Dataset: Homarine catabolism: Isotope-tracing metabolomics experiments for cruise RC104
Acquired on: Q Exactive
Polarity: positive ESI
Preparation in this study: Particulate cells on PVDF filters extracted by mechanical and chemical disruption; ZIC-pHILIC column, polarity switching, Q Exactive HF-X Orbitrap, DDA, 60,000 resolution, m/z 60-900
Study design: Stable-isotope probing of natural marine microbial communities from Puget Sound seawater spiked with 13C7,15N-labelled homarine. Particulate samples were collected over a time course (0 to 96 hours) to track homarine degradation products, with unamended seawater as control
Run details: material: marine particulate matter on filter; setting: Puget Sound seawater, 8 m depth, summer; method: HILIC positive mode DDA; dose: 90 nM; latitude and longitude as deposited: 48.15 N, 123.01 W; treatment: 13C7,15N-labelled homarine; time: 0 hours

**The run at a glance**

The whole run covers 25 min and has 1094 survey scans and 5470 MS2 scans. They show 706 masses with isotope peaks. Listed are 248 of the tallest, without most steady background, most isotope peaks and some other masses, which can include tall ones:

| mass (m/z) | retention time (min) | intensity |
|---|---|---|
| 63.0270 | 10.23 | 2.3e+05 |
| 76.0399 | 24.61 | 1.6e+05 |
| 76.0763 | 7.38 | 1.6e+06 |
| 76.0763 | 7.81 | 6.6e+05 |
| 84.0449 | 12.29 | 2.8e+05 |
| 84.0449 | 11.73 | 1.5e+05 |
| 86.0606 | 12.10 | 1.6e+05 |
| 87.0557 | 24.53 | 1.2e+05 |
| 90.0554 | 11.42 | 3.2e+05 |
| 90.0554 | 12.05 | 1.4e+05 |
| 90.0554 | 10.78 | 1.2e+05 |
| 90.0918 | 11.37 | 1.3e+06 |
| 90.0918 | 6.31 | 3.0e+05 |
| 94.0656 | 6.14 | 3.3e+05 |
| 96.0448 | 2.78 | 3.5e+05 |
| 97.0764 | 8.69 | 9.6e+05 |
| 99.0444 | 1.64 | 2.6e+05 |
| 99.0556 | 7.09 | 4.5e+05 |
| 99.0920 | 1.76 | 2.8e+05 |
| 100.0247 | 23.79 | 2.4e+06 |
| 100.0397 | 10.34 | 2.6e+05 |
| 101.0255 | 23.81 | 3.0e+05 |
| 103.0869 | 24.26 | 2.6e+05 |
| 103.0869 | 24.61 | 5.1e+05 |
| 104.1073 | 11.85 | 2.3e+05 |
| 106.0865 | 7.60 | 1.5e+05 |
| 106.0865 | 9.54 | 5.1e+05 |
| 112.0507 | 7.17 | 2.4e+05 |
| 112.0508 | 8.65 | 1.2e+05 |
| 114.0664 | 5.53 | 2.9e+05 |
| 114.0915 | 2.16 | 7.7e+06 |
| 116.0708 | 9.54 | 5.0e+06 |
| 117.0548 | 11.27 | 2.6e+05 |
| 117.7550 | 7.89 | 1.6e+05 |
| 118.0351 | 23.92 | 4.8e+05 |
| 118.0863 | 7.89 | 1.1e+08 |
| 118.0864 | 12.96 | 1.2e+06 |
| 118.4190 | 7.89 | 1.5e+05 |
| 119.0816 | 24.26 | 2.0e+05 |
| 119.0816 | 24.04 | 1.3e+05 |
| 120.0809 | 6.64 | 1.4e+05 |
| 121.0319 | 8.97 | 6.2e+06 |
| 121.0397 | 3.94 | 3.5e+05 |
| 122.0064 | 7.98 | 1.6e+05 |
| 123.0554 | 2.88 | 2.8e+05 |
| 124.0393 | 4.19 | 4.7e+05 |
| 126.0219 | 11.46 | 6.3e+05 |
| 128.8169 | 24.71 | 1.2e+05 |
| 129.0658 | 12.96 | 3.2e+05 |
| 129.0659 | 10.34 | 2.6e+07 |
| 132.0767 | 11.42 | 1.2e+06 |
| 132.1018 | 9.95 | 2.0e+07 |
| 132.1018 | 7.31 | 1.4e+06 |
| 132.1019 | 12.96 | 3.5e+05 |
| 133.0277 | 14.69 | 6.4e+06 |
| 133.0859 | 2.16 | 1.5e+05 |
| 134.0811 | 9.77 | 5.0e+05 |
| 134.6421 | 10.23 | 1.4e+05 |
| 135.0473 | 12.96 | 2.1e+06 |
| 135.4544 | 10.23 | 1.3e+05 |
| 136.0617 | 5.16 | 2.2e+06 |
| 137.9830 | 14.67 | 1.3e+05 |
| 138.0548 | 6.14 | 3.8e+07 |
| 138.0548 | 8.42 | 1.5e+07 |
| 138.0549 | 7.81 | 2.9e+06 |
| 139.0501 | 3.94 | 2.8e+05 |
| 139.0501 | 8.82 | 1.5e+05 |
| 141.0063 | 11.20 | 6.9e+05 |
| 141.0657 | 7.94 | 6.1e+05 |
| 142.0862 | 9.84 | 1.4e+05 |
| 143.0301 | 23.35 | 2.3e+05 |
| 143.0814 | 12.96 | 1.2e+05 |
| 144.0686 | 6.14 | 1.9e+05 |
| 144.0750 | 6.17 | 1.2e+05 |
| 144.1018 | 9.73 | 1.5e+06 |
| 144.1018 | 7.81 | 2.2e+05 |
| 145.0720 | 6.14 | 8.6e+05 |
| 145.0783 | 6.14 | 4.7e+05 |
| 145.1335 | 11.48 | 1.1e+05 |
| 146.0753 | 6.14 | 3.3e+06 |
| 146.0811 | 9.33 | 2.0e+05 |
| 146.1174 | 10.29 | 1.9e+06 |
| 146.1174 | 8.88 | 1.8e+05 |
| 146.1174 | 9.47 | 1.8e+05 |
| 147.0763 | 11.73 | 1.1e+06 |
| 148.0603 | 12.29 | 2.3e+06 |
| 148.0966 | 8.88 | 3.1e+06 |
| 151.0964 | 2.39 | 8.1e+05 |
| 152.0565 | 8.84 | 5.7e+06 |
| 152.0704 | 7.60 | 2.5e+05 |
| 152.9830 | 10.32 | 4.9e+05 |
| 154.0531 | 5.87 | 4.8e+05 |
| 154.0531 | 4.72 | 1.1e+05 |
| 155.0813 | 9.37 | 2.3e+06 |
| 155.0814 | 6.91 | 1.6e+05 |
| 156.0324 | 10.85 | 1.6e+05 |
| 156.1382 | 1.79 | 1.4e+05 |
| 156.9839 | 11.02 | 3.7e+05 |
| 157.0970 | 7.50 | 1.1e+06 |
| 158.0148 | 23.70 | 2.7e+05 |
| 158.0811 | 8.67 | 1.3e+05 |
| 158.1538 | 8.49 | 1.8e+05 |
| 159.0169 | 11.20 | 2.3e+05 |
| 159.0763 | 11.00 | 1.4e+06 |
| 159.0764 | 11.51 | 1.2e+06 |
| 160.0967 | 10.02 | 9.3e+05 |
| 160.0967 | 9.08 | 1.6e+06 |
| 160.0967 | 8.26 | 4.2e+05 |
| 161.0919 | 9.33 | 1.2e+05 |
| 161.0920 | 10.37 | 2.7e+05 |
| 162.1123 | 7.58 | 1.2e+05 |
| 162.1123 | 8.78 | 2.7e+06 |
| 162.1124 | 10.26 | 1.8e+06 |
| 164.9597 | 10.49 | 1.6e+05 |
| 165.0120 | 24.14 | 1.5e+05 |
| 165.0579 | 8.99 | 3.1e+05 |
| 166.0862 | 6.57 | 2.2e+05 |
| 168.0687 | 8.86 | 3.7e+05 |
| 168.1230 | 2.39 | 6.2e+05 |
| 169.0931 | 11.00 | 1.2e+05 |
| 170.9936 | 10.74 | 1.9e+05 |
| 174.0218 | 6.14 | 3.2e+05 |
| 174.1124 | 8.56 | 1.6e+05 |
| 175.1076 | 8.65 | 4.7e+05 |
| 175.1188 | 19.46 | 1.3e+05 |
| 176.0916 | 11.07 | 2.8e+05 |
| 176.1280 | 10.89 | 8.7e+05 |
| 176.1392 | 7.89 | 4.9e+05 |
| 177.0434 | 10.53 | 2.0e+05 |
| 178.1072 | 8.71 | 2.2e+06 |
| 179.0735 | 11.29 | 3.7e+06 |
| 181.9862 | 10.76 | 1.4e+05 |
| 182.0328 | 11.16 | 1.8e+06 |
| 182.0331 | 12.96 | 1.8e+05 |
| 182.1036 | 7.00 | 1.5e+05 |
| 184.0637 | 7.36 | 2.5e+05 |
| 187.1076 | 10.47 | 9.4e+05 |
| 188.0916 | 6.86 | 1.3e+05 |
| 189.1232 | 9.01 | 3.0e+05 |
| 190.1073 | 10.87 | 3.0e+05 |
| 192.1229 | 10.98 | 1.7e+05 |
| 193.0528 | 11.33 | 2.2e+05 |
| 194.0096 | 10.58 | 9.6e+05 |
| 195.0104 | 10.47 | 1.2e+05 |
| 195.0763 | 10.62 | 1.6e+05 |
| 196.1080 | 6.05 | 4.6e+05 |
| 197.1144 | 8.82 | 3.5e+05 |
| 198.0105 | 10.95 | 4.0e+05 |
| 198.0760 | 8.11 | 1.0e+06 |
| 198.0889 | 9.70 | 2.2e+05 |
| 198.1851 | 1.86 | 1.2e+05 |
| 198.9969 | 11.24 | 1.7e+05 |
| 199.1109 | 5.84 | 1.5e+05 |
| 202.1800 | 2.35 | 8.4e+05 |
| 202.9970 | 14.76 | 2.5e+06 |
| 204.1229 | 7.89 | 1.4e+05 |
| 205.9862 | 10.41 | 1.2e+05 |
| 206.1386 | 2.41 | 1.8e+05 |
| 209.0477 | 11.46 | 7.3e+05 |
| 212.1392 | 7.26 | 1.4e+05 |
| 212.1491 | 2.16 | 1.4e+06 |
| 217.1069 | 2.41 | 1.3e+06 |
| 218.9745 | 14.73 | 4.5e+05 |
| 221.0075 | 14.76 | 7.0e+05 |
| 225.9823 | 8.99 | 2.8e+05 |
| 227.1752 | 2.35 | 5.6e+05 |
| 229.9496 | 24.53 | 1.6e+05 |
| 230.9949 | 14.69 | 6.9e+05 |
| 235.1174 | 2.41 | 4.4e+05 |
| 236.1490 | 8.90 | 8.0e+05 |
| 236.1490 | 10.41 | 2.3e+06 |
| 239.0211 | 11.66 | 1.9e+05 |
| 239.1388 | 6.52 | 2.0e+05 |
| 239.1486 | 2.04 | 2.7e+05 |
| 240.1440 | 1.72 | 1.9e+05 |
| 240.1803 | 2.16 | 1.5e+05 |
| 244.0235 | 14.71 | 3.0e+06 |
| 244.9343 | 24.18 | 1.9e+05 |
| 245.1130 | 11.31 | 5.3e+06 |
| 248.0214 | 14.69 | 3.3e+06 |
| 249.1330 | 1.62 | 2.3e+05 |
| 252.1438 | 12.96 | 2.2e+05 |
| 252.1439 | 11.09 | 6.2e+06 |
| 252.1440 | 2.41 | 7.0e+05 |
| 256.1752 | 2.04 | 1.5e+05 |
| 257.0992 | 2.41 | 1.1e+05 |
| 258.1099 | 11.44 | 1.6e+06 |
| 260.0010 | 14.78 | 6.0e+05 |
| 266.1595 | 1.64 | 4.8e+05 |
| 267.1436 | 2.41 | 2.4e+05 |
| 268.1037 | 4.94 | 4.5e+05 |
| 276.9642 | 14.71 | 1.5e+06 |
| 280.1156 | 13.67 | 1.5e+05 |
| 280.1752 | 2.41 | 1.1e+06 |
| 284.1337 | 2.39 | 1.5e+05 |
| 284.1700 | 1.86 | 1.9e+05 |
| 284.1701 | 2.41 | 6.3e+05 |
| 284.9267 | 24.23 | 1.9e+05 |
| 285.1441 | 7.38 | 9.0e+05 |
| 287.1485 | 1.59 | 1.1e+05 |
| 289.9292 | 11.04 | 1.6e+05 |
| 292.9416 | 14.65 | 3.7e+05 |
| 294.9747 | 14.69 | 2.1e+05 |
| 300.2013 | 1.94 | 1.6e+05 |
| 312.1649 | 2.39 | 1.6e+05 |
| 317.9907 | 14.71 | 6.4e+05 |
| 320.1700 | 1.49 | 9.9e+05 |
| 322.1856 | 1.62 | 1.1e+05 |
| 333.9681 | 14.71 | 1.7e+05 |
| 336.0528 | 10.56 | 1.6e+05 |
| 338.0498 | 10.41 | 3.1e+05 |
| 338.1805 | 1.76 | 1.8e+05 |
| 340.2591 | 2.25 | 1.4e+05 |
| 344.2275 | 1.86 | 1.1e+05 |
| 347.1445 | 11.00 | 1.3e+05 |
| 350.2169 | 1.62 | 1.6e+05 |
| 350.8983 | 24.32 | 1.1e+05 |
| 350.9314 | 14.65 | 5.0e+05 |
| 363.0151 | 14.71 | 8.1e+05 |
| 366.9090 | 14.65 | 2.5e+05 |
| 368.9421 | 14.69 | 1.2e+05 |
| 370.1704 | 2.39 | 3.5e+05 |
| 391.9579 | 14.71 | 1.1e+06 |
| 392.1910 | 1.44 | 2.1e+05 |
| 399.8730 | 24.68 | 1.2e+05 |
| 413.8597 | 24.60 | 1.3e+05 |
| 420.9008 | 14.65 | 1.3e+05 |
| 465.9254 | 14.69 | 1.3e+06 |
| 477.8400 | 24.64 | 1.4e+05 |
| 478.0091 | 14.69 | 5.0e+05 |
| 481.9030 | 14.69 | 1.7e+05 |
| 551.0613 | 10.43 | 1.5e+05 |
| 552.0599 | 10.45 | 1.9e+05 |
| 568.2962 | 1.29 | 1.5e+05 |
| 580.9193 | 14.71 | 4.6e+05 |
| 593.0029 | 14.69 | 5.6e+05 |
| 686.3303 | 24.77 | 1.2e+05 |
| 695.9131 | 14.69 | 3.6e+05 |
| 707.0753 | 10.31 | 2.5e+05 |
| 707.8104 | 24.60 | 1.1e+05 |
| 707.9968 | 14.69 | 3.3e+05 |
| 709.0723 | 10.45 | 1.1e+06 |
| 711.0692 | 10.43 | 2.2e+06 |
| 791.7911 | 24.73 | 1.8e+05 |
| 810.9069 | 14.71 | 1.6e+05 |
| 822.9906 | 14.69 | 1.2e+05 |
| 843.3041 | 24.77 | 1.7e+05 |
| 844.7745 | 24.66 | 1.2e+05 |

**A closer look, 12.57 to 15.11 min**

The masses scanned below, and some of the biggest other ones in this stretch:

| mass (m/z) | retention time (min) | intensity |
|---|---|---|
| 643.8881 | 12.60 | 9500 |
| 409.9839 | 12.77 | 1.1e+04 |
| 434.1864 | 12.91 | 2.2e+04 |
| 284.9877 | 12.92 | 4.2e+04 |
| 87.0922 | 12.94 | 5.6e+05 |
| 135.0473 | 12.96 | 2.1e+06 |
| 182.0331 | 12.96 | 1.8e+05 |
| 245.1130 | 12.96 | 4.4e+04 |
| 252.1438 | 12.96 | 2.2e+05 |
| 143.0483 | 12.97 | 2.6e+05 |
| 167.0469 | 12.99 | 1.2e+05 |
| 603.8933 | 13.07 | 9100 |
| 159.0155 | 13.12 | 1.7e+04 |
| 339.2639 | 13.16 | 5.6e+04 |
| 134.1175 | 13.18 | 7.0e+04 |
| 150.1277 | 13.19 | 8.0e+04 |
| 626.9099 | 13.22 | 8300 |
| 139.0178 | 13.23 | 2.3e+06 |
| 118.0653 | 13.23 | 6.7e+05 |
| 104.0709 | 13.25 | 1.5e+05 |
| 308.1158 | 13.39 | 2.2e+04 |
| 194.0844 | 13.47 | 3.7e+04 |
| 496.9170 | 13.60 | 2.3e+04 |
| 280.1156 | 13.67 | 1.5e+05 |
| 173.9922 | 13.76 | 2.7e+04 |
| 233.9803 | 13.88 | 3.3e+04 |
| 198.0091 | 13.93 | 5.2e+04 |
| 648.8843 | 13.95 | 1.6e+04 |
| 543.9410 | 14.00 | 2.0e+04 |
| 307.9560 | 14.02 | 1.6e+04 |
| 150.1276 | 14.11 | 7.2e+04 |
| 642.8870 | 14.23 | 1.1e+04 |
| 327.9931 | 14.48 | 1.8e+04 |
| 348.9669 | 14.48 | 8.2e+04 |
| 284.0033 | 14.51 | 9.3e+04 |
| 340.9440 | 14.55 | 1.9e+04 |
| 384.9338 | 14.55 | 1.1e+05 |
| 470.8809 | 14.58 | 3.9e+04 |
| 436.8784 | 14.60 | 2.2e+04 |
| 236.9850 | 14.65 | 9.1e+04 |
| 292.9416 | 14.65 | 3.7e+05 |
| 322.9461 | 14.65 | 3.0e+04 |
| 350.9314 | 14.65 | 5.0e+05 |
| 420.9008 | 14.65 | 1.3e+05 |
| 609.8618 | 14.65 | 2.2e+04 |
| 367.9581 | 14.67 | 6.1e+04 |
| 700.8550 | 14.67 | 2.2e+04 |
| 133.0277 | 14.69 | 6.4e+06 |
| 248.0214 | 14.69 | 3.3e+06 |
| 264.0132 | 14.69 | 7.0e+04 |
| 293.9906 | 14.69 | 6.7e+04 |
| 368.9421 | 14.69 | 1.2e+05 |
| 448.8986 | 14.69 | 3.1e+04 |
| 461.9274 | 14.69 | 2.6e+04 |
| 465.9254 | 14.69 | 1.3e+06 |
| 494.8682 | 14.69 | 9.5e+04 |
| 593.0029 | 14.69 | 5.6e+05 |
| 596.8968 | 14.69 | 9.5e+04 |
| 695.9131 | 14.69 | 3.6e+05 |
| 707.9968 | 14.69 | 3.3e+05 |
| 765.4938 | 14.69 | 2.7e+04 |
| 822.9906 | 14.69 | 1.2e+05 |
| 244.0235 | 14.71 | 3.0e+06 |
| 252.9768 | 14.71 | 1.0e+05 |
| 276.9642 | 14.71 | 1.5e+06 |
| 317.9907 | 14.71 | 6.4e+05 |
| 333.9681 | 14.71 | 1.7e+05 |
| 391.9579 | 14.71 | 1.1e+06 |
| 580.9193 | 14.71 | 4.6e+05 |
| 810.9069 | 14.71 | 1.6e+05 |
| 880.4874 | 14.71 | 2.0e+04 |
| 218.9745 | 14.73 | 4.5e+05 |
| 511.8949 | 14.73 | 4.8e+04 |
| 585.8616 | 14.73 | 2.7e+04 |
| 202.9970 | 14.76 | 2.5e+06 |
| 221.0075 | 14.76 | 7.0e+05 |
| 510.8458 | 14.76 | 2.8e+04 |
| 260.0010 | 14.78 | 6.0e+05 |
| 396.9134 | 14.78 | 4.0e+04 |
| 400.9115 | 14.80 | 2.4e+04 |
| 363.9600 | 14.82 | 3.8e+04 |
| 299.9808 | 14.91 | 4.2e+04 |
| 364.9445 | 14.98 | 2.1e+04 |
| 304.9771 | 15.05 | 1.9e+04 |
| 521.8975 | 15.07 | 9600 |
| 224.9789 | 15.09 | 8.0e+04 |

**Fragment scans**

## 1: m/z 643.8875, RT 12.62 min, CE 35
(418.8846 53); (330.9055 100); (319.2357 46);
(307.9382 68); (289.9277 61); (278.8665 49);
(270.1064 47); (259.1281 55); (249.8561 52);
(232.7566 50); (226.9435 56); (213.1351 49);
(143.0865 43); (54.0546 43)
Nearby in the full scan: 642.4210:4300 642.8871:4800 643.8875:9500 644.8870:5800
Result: Reads as inorganic or metal-containing ion. Estimated probability 0.65.

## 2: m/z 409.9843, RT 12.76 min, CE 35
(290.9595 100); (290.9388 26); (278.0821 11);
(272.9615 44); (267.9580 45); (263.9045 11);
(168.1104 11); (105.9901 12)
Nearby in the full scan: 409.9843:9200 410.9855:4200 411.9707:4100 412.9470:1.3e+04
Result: Reads as inorganic or metal-containing ion. Estimated probability 0.65.

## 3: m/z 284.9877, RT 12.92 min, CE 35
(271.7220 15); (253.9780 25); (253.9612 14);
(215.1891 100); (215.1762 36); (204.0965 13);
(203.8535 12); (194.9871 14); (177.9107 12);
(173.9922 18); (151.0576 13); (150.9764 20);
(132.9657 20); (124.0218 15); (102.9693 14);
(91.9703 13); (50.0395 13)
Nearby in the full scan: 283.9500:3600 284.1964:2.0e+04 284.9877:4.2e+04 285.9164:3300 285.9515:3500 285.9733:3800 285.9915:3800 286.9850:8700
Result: Reads as inorganic or metal-containing ion. This scan alone may not settle the call. Estimated probability 0.78.

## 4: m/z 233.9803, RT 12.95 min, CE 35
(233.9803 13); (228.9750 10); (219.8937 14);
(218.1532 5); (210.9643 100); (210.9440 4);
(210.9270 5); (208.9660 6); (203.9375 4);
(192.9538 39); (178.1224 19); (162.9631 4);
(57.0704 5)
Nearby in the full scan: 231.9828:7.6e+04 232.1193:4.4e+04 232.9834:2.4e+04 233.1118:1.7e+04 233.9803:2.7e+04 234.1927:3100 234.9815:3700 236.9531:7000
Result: Reads as inorganic or metal-containing ion. Estimated probability 0.80.

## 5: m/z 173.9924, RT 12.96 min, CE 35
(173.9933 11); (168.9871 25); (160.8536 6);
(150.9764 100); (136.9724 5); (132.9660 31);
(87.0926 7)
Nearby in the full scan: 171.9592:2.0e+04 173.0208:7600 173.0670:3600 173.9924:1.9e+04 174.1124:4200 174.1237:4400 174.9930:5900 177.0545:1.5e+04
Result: Reads as inorganic or metal-containing ion. Estimated probability 0.80.

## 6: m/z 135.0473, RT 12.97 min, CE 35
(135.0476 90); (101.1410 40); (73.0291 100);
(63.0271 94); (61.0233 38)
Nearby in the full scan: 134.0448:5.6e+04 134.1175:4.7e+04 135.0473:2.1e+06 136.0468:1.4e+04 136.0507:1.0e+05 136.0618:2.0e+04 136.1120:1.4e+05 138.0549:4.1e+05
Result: Ion C5H11O2S+, likely [M+H]+ of C5H10O2S; structure open. Estimated probability 0.86.
Fragment ions:
  135.0476 precursor
  73.0291 C3H5O2+ loss of C2H6S
  63.0271 C2H7S+ loss of C3H4O2
Structure candidates for C5H11O2S [M]+, most likely first:
  1-formyloxyethyl(dimethyl)sulfanium, CC(OC=O)[S+](C)C: 0.14
  other: 0.86

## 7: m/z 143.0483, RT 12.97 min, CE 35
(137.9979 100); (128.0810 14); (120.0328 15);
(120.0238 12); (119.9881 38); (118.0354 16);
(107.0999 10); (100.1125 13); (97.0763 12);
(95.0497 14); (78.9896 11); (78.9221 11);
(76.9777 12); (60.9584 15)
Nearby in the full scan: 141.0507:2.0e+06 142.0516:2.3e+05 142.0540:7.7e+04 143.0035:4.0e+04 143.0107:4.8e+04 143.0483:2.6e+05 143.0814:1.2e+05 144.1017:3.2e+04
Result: Low-mass fragments fit 95.0497 C6H7O+. No formula scored well. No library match. The spectrum may be mixed.

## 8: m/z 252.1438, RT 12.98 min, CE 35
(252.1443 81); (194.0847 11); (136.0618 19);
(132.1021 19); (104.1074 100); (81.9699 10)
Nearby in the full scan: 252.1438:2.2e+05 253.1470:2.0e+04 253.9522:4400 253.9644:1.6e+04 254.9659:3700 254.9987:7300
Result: Formula candidates: C10H22NO6+, score 0.62. If C10H22NO6+: fragment formulas: 136.0618 C4H10NO4+, 132.1021 C6H14NO2+, 104.1074 C5H14NO+. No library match.

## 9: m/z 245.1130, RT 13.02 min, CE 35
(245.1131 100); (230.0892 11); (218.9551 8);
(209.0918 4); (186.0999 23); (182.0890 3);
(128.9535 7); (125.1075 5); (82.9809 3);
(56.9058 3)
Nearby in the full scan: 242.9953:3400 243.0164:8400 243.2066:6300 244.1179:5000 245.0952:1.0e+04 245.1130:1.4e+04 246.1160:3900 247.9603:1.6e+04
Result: Tentative composition C10H17N2O5+. Another ion of the same compound would help confirm this.

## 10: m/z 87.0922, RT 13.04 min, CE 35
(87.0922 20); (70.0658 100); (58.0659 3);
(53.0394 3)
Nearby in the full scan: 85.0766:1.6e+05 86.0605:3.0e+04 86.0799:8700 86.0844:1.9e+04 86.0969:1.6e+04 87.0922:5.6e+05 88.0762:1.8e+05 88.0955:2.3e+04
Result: Ion C4H11N2+, likely [M+H]+ of C4H10N2; structure open. Estimated probability 0.85.
Fragment ions:
  87.0922 precursor
  70.0658 C4H8N+ loss of NH3
Structure candidates for C4H10N2 [M+H]+, most likely first:
  2-methylprop-1-ene-1,1-diamine, CC(C)=C(N)N: 0.11
  1-imino-2-methylpropan-2-amine, CC(C)(N)C=N: 0.04
  but-3-ene-1,1-diamine, C=CCC(N)N: 0.04
  2-(methylideneamino)propan-2-amine, C=NC(C)(C)N: 0.04
  pyrrolidin-3-amine, NC1CCNC1: 0.03
  other: 0.74

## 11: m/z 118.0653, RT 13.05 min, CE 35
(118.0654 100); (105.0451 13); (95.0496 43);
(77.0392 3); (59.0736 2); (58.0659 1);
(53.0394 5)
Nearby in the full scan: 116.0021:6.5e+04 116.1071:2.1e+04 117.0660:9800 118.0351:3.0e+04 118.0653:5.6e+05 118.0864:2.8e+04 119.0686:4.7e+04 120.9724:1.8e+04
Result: Tentative composition C8H8N+.

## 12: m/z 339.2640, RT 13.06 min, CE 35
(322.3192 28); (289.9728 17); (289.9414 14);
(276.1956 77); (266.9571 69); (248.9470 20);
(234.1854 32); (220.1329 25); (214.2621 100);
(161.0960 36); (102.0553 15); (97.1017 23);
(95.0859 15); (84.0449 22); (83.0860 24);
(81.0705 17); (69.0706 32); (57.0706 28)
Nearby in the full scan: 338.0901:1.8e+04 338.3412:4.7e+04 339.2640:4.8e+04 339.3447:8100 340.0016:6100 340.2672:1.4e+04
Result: Low-mass fragments fit 161.0960 C11H13O+, 102.0553 C4H8NO2+, 97.1017 C7H13+, 95.0859 C7H11+, 84.0449 C4H6NO+, 83.0860 C6H11+, 81.0705 C6H9+, 69.0706 C5H9+. No formula scored well. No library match.

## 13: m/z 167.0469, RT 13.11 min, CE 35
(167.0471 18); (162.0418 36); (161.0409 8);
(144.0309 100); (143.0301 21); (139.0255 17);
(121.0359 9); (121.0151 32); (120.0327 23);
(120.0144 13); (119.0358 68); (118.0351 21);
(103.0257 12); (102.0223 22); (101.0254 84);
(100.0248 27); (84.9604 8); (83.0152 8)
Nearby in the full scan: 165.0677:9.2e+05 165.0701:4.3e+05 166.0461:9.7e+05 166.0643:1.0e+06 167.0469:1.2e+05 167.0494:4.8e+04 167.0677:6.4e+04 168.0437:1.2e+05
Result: No formula scored well. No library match. The spectrum may be mixed.

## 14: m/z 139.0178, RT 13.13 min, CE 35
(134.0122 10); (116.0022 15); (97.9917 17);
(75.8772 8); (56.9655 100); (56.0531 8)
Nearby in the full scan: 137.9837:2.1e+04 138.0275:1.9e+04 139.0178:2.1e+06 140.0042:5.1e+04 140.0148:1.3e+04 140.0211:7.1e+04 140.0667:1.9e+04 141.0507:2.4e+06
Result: Likely calcium adduct ion: CaC4H7N2O+. This scan alone may not settle the call. Estimated probability 0.90.

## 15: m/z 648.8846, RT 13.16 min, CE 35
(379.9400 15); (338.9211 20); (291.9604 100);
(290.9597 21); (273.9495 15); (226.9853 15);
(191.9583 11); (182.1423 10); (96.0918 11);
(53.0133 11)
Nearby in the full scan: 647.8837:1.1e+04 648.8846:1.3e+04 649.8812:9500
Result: Reads as inorganic or metal-containing ion. Estimated probability 0.65.

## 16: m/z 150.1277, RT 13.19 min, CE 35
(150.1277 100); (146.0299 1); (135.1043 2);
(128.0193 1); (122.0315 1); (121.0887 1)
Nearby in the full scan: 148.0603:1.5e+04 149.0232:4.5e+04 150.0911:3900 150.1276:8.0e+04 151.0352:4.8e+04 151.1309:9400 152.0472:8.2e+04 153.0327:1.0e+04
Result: The ion is C10H16N+.

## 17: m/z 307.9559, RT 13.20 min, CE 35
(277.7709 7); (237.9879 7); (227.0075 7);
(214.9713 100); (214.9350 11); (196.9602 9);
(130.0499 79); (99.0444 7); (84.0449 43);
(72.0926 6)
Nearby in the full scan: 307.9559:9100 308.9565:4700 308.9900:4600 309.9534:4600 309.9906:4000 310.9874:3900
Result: Reads as inorganic or metal-containing ion. Estimated probability 0.80.

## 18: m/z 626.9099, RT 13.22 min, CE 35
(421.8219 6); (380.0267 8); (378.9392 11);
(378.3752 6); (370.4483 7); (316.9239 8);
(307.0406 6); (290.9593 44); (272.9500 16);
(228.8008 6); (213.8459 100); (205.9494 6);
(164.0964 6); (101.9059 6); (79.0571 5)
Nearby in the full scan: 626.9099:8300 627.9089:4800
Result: Reads as inorganic or metal-containing ion. Estimated probability 0.65.

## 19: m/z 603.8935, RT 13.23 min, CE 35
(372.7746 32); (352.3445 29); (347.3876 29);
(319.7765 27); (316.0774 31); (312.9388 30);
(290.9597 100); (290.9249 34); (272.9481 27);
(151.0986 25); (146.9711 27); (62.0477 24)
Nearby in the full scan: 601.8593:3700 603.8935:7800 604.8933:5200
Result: Reads as inorganic or metal-containing ion. Estimated probability 0.65.

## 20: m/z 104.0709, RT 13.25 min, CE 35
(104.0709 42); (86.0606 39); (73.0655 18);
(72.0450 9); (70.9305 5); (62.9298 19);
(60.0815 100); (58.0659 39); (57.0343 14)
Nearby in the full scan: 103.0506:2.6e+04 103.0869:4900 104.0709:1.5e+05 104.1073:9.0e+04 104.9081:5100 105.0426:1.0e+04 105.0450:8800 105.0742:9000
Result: Likely 3-aminoisobutanoic acid, CC(CN)C(=O)O (C4H9NO2, [M+H]+). Estimated probability 0.70. Likely class: Carboxylic acids and derivatives.
Fragment ions:
  104.0709 precursor
  86.0606 C4H8NO+ loss of H2O
  72.0450 C3H6NO+ loss of CH4O
  60.0815 C3H10N+ loss of CO2
  58.0659 C3H8N+ loss of CH2O2
  57.0343 C3H5O+ loss of CH5NO
Structure candidates for C4H9NO2 [M+H]+, most likely first:
  3-aminoisobutanoic acid, CC(CN)C(=O)O: 0.70
  other: 0.30

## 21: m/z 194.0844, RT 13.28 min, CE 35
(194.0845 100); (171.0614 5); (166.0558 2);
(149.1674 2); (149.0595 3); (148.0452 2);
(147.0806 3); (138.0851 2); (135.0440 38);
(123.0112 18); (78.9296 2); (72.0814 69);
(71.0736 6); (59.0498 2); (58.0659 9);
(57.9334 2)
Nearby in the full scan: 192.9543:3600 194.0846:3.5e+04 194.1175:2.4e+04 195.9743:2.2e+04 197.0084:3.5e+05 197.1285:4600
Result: Tentative composition C7H16NO3S+. Estimated probability 0.77.
Fragment ions:
  194.0845 precursor
  123.0112 C3H7O3S+ loss of C4H9N
  72.0814 C4H10N+
  58.0659 C3H8N+

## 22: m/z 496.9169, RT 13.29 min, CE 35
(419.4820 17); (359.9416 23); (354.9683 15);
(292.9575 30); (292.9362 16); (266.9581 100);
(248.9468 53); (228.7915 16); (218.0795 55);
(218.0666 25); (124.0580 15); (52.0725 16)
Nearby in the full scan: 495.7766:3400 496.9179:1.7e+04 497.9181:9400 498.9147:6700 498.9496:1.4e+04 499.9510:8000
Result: Reads as inorganic or metal-containing ion. Estimated probability 0.80.

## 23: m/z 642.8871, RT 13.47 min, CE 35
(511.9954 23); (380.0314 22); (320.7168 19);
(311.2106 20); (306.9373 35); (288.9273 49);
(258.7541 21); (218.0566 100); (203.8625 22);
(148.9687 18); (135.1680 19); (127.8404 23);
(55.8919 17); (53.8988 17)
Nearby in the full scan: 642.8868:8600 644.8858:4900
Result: Reads as inorganic or metal-containing ion. Estimated probability 0.65.

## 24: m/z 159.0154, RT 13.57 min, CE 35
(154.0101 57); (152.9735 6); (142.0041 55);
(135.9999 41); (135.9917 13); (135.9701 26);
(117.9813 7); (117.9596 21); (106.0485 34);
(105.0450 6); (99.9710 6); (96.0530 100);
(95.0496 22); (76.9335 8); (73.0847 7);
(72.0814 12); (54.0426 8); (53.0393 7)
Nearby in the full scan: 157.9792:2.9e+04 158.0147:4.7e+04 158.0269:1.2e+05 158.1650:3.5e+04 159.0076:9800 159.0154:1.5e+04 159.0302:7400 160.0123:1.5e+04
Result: No formula scored well. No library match. The spectrum may be mixed.

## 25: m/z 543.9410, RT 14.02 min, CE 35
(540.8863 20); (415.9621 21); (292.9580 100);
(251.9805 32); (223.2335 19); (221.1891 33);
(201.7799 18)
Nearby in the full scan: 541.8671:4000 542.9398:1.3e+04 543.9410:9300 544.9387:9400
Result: Reads as inorganic or metal-containing ion. Estimated probability 0.65.

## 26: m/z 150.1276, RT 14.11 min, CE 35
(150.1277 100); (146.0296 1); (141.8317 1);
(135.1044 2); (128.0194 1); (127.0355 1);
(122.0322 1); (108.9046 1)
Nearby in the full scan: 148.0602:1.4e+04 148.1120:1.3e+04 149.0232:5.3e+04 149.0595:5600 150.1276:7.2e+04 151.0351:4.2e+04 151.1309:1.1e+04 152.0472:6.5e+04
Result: The ion is C10H16N+.

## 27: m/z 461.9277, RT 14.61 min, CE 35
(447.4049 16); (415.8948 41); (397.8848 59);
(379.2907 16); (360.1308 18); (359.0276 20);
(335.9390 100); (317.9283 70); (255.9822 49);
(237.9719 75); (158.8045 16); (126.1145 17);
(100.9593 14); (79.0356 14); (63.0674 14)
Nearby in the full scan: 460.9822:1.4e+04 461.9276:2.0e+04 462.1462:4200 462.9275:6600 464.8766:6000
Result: Reads as inorganic or metal-containing ion. Estimated probability 0.65.

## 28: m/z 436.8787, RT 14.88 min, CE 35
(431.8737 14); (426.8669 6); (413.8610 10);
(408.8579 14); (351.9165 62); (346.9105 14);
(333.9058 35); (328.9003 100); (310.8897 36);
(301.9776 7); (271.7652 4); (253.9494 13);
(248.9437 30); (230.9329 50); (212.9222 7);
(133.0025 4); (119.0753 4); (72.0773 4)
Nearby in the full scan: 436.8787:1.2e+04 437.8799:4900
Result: Reads as inorganic or metal-containing ion. Estimated probability 0.65.

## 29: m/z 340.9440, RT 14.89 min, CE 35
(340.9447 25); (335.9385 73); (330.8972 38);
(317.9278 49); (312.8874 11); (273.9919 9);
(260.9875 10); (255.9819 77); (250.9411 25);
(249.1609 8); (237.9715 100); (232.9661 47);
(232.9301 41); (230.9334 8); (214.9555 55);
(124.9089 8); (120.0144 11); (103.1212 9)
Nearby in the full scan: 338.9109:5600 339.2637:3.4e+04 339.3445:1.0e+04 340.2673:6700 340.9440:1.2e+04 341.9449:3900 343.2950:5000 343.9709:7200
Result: Reads as inorganic or metal-containing ion. Estimated probability 0.80.

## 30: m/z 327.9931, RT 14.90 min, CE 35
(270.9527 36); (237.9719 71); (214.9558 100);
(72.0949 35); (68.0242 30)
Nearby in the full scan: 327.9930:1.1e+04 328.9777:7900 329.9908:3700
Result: Reads as inorganic or metal-containing ion. Estimated probability 0.65.

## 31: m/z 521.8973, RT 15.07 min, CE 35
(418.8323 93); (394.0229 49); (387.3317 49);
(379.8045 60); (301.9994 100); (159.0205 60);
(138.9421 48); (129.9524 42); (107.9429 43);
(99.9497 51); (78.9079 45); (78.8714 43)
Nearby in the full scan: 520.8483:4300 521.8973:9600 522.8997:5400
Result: Reads as inorganic or metal-containing ion. Estimated probability 0.65.

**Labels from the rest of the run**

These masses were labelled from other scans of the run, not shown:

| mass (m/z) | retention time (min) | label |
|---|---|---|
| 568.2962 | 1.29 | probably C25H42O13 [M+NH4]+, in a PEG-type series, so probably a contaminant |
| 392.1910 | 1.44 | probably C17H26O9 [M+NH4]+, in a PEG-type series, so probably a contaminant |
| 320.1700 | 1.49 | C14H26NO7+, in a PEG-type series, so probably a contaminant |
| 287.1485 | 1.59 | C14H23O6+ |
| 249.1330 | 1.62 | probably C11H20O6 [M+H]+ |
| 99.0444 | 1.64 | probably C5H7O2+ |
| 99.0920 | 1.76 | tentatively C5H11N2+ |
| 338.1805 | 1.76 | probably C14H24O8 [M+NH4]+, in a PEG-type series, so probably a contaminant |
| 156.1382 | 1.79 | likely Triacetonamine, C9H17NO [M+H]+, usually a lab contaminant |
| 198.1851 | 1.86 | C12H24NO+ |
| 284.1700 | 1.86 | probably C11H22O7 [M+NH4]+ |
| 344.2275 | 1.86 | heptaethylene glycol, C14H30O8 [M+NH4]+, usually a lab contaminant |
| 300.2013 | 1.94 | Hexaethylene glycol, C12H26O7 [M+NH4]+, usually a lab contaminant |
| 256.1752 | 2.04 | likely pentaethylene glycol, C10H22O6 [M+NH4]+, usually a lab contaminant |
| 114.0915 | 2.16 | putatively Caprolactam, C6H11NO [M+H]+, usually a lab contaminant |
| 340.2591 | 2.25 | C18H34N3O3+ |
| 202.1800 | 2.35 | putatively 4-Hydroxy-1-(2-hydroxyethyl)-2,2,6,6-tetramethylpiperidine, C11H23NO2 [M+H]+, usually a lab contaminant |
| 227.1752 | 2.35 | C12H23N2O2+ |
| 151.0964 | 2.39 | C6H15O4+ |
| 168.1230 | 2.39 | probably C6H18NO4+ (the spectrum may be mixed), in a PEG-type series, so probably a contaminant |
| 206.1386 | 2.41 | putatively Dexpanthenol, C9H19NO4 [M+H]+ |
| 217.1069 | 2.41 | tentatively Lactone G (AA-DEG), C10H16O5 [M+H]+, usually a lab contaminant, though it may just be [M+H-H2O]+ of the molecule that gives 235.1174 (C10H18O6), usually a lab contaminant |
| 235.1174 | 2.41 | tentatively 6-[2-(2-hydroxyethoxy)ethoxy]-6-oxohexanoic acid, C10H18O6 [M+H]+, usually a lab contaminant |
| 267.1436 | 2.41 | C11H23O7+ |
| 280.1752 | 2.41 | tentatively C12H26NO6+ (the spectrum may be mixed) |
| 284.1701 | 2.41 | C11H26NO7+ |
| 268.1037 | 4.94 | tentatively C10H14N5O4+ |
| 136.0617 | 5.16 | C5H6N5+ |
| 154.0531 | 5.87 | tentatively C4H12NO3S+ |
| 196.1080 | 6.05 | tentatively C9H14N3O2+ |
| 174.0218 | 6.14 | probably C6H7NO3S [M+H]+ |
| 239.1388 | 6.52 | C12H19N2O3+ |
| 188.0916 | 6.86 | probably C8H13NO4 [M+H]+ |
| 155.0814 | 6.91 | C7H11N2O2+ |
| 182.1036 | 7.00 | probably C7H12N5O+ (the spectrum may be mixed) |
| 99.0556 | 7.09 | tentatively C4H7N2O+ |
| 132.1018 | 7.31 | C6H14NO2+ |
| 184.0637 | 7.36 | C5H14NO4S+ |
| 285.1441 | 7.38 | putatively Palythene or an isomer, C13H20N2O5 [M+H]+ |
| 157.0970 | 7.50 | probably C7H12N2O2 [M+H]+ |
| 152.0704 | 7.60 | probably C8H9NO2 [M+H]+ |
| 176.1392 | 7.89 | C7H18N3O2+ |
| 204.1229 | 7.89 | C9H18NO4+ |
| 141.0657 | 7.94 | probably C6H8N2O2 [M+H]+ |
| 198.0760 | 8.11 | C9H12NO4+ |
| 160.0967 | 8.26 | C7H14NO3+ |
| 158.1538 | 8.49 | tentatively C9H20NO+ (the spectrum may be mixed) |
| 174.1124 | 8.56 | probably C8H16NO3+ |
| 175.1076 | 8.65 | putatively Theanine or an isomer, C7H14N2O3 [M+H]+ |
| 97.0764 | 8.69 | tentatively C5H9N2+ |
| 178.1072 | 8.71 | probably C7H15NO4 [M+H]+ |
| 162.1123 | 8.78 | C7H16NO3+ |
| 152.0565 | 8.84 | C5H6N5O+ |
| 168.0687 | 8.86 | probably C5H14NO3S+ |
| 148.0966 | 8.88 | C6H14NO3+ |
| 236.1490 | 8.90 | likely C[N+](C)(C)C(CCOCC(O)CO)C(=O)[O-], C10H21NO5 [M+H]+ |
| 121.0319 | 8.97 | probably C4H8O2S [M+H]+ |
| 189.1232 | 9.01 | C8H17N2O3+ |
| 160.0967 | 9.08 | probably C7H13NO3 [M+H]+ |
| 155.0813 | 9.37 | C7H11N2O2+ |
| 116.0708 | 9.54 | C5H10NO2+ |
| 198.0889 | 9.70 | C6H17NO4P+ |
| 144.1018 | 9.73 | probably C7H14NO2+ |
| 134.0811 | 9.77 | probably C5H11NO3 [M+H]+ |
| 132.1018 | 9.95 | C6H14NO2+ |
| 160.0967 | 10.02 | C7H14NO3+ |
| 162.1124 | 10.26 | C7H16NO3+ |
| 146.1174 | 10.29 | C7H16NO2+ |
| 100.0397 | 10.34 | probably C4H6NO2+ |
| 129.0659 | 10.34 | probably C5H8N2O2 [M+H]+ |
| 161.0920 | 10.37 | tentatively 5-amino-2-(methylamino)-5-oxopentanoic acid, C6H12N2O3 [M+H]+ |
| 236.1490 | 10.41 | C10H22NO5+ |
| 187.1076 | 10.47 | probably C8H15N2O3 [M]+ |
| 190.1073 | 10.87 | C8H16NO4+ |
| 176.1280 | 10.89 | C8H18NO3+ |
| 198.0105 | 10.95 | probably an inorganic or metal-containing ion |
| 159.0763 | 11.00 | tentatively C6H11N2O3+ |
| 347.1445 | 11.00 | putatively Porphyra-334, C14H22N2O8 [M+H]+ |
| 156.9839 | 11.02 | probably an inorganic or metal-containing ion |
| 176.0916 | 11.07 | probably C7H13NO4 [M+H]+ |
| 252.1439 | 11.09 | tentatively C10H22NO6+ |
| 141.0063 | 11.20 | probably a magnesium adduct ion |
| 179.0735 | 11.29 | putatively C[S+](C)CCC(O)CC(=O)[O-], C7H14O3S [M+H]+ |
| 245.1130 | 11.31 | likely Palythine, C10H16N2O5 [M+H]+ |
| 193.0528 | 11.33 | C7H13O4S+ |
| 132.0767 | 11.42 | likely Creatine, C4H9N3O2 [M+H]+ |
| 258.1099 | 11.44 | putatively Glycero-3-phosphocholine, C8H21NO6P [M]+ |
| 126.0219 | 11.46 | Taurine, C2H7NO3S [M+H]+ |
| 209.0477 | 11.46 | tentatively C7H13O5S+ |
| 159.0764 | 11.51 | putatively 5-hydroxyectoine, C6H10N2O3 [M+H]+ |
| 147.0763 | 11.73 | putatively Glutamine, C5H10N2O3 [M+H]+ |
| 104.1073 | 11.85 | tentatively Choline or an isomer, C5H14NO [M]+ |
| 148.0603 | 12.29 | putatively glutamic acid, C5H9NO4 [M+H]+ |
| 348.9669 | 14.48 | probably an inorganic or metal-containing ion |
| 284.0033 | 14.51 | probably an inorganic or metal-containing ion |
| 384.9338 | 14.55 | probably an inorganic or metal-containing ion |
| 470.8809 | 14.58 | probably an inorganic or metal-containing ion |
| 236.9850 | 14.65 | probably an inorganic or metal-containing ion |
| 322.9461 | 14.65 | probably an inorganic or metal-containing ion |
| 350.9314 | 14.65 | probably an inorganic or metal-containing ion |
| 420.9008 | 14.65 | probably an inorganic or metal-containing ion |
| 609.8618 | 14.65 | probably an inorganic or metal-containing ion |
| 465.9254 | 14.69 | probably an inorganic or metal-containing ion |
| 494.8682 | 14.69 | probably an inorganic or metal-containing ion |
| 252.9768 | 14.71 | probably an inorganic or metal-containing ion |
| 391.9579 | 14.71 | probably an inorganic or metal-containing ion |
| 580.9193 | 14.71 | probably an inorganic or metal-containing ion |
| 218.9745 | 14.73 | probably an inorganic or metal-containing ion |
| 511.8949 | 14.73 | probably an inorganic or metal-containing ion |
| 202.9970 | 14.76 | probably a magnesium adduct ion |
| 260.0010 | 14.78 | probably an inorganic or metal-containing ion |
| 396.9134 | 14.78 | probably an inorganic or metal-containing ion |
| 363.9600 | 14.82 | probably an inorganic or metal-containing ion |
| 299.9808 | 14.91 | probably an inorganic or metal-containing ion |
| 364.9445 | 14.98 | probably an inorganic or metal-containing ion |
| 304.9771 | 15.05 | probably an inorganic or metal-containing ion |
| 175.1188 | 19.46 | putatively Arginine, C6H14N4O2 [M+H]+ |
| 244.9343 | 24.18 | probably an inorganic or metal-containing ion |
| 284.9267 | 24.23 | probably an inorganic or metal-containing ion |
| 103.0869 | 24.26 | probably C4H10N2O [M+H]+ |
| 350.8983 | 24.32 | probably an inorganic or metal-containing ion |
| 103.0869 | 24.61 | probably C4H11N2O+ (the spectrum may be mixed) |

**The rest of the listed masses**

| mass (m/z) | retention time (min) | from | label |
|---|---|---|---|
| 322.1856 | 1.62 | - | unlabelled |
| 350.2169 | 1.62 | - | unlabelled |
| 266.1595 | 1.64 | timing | probably [M+NH4]+ of the molecule that gives 249.1330 (C11H20O6) |
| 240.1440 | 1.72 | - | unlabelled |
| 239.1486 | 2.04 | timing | probably [M+H]+ of the molecule that gives 256.1752 (likely pentaethylene glycol), usually a lab contaminant |
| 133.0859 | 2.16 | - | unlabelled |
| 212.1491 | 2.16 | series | probably an ethoxylated polymer, one of a series with steps of C2H4O |
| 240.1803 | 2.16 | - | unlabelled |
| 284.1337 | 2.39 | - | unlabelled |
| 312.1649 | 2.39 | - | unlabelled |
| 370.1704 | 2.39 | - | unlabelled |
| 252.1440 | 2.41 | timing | probably [M+NH4]+ of the molecule that gives 235.1174 (C10H18O6), usually a lab contaminant |
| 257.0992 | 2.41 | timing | probably [M+Na]+ of the molecule that gives 235.1174 (C10H18O6), usually a lab contaminant |
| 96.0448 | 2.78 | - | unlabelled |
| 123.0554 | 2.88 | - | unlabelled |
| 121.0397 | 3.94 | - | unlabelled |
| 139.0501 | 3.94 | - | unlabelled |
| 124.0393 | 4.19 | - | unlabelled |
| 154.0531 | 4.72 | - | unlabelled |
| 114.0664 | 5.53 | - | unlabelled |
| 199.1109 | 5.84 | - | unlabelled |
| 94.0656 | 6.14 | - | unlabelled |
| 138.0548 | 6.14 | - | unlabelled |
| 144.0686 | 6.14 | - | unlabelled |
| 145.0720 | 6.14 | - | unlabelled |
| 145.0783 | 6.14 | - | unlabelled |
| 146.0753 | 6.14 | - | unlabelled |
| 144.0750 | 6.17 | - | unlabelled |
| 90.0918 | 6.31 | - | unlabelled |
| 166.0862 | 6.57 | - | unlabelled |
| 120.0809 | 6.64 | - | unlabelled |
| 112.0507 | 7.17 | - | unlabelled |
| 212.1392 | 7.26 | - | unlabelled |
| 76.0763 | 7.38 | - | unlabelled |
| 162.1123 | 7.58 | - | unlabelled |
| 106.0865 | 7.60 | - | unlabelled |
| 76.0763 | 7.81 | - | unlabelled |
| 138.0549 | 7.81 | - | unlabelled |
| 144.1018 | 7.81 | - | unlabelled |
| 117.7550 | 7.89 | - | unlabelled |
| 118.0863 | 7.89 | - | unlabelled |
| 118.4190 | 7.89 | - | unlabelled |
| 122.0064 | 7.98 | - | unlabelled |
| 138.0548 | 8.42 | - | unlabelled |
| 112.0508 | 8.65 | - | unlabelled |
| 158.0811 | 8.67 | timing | probably [M+H-NH3]+ of the molecule that gives 175.1076 (putatively Theanine or an isomer) |
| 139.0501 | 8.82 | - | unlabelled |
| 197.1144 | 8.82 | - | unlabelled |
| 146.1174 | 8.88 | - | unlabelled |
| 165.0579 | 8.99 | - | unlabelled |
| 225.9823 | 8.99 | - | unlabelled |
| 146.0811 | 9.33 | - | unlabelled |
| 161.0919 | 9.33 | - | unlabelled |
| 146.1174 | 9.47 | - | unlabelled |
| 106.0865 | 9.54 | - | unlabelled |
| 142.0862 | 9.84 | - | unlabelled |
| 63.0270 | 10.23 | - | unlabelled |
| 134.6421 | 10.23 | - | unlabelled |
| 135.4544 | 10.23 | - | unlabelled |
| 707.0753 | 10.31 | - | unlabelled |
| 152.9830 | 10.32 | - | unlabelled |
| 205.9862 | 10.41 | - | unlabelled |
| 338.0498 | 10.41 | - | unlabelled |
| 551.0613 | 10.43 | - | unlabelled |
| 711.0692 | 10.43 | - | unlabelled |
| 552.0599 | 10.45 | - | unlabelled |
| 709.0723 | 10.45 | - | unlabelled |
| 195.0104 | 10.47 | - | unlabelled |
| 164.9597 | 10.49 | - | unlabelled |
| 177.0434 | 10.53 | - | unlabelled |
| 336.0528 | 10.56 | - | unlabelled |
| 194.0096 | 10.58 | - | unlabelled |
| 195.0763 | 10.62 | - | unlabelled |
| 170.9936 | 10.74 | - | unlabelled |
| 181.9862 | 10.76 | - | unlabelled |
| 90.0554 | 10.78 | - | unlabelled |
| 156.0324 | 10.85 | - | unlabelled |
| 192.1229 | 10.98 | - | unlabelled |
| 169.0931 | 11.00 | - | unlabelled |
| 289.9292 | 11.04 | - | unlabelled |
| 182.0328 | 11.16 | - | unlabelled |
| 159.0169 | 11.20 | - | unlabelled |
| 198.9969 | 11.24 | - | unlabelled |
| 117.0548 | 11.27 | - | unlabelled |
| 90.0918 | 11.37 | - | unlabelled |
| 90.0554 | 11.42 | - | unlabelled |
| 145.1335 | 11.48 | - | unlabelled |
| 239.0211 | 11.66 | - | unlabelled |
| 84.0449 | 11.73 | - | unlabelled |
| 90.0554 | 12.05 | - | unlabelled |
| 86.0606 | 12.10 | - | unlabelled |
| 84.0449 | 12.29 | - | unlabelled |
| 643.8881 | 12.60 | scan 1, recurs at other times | probably an inorganic or metal-containing ion (perhaps background, or a peak's tail) |
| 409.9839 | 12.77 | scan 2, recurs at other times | probably an inorganic or metal-containing ion (perhaps background, or a peak's tail) |
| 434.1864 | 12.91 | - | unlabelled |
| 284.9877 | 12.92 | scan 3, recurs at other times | probably an inorganic or metal-containing ion (perhaps background, or a peak's tail) |
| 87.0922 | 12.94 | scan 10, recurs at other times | probably C4H10N2 [M+H]+ (perhaps background, or a peak's tail) |
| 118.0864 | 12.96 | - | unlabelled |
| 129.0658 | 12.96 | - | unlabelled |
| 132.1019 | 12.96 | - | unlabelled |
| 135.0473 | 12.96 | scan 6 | probably C5H10O2S [M+H]+ |
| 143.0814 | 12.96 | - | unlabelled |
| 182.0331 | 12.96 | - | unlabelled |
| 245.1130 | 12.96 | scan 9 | tentatively C10H17N2O5+ |
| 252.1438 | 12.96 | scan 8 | unlabelled |
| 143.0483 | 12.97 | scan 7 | unlabelled |
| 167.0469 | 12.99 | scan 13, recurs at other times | unlabelled (perhaps background, or a peak's tail) |
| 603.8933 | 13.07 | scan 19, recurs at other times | probably an inorganic or metal-containing ion (perhaps background, or a peak's tail) |
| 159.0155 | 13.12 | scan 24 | unlabelled |
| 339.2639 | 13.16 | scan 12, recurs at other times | unlabelled (perhaps background, or a peak's tail) |
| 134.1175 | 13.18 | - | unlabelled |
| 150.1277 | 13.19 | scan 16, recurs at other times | probably C10H16N+ (perhaps background, or a peak's tail) |
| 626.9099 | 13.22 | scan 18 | probably an inorganic or metal-containing ion |
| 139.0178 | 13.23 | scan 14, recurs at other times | probably a calcium adduct ion (perhaps background, or a peak's tail) |
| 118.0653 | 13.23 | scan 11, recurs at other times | tentatively C8H8N+ (perhaps background, or a peak's tail) |
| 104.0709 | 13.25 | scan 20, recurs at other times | likely 3-aminoisobutanoic acid, C4H9NO2 [M+H]+ (perhaps background, or a peak's tail) |
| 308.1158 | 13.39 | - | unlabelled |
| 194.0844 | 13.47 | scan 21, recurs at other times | tentatively C7H16NO3S+ (perhaps background, or a peak's tail) |
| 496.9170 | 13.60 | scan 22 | probably an inorganic or metal-containing ion |
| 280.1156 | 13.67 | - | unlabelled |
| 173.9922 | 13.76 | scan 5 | probably an inorganic or metal-containing ion |
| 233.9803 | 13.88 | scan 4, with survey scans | probably an isotope peak of 231.9827 |
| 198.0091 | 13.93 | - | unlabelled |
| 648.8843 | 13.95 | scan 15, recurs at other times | probably an inorganic or metal-containing ion (perhaps background, or a peak's tail) |
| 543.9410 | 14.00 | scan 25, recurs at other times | probably an inorganic or metal-containing ion (perhaps background, or a peak's tail) |
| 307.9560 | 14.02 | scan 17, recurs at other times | probably an inorganic or metal-containing ion (perhaps background, or a peak's tail) |
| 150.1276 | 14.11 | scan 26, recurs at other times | probably C10H16N+ (perhaps background, or a peak's tail) |
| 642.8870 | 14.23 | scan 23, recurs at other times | probably an inorganic or metal-containing ion (perhaps background, or a peak's tail) |
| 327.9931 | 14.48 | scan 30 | probably an inorganic or metal-containing ion |
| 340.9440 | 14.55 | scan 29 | probably an inorganic or metal-containing ion |
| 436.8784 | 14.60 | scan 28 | probably an inorganic or metal-containing ion |
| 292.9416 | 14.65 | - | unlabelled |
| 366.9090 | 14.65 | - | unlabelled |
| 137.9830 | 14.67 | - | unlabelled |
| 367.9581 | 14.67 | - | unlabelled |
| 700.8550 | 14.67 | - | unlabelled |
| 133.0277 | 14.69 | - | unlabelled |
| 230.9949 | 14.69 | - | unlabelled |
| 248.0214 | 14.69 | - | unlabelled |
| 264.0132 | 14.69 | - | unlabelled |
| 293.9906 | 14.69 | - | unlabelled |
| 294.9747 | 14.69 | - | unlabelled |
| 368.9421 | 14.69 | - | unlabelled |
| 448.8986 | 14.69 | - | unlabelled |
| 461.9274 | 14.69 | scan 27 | probably an inorganic or metal-containing ion |
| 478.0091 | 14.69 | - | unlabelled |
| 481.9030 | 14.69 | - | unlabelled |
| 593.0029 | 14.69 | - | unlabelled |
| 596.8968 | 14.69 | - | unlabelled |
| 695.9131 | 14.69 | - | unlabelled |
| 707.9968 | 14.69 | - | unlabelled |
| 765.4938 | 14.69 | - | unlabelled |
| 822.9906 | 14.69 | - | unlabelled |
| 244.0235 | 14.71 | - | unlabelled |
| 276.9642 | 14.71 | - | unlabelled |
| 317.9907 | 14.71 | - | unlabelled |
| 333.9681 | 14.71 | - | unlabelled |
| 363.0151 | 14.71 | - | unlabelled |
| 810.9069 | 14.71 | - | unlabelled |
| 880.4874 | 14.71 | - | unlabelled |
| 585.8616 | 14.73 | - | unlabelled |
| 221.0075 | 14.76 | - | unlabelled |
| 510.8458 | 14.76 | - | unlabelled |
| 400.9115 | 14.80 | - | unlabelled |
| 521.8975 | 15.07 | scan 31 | probably an inorganic or metal-containing ion |
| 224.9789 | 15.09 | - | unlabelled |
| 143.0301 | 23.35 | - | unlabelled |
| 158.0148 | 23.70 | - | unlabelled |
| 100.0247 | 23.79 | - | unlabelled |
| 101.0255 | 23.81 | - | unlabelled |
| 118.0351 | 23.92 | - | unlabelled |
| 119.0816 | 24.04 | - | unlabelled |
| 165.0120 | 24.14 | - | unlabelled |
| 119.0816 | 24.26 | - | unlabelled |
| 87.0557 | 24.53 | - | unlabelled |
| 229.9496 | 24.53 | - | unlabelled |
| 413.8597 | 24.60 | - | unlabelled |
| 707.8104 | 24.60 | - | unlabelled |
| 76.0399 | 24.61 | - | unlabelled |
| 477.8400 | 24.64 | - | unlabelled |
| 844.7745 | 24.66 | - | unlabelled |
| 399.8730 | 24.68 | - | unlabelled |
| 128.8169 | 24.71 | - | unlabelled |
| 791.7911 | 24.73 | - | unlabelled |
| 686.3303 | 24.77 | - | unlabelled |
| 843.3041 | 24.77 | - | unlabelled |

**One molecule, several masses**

- At 1.62 min, 2 masses probably come from one molecule, C11H20O6: 249.1330 [M+H]+ and 266.1595 [M+NH4]+.
- At 2.04 min, 2 masses probably come from one molecule, likely pentaethylene glycol (C10H22O6), usually a lab contaminant: 256.1752 [M+NH4]+ and 239.1486 [M+H]+.
- At 2.41 min, 3 masses probably come from one molecule, tentatively 6-[2-(2-hydroxyethoxy)ethoxy]-6-oxohexanoic acid (C10H18O6), usually a lab contaminant: 235.1174 [M+H]+, 257.0992 [M+Na]+ and 252.1440 [M+NH4]+.
- At 8.65 min, 2 masses probably come from one molecule, putatively Theanine or an isomer (C7H14N2O3): 175.1076 [M+H]+ and 158.0811 [M+H-NH3]+.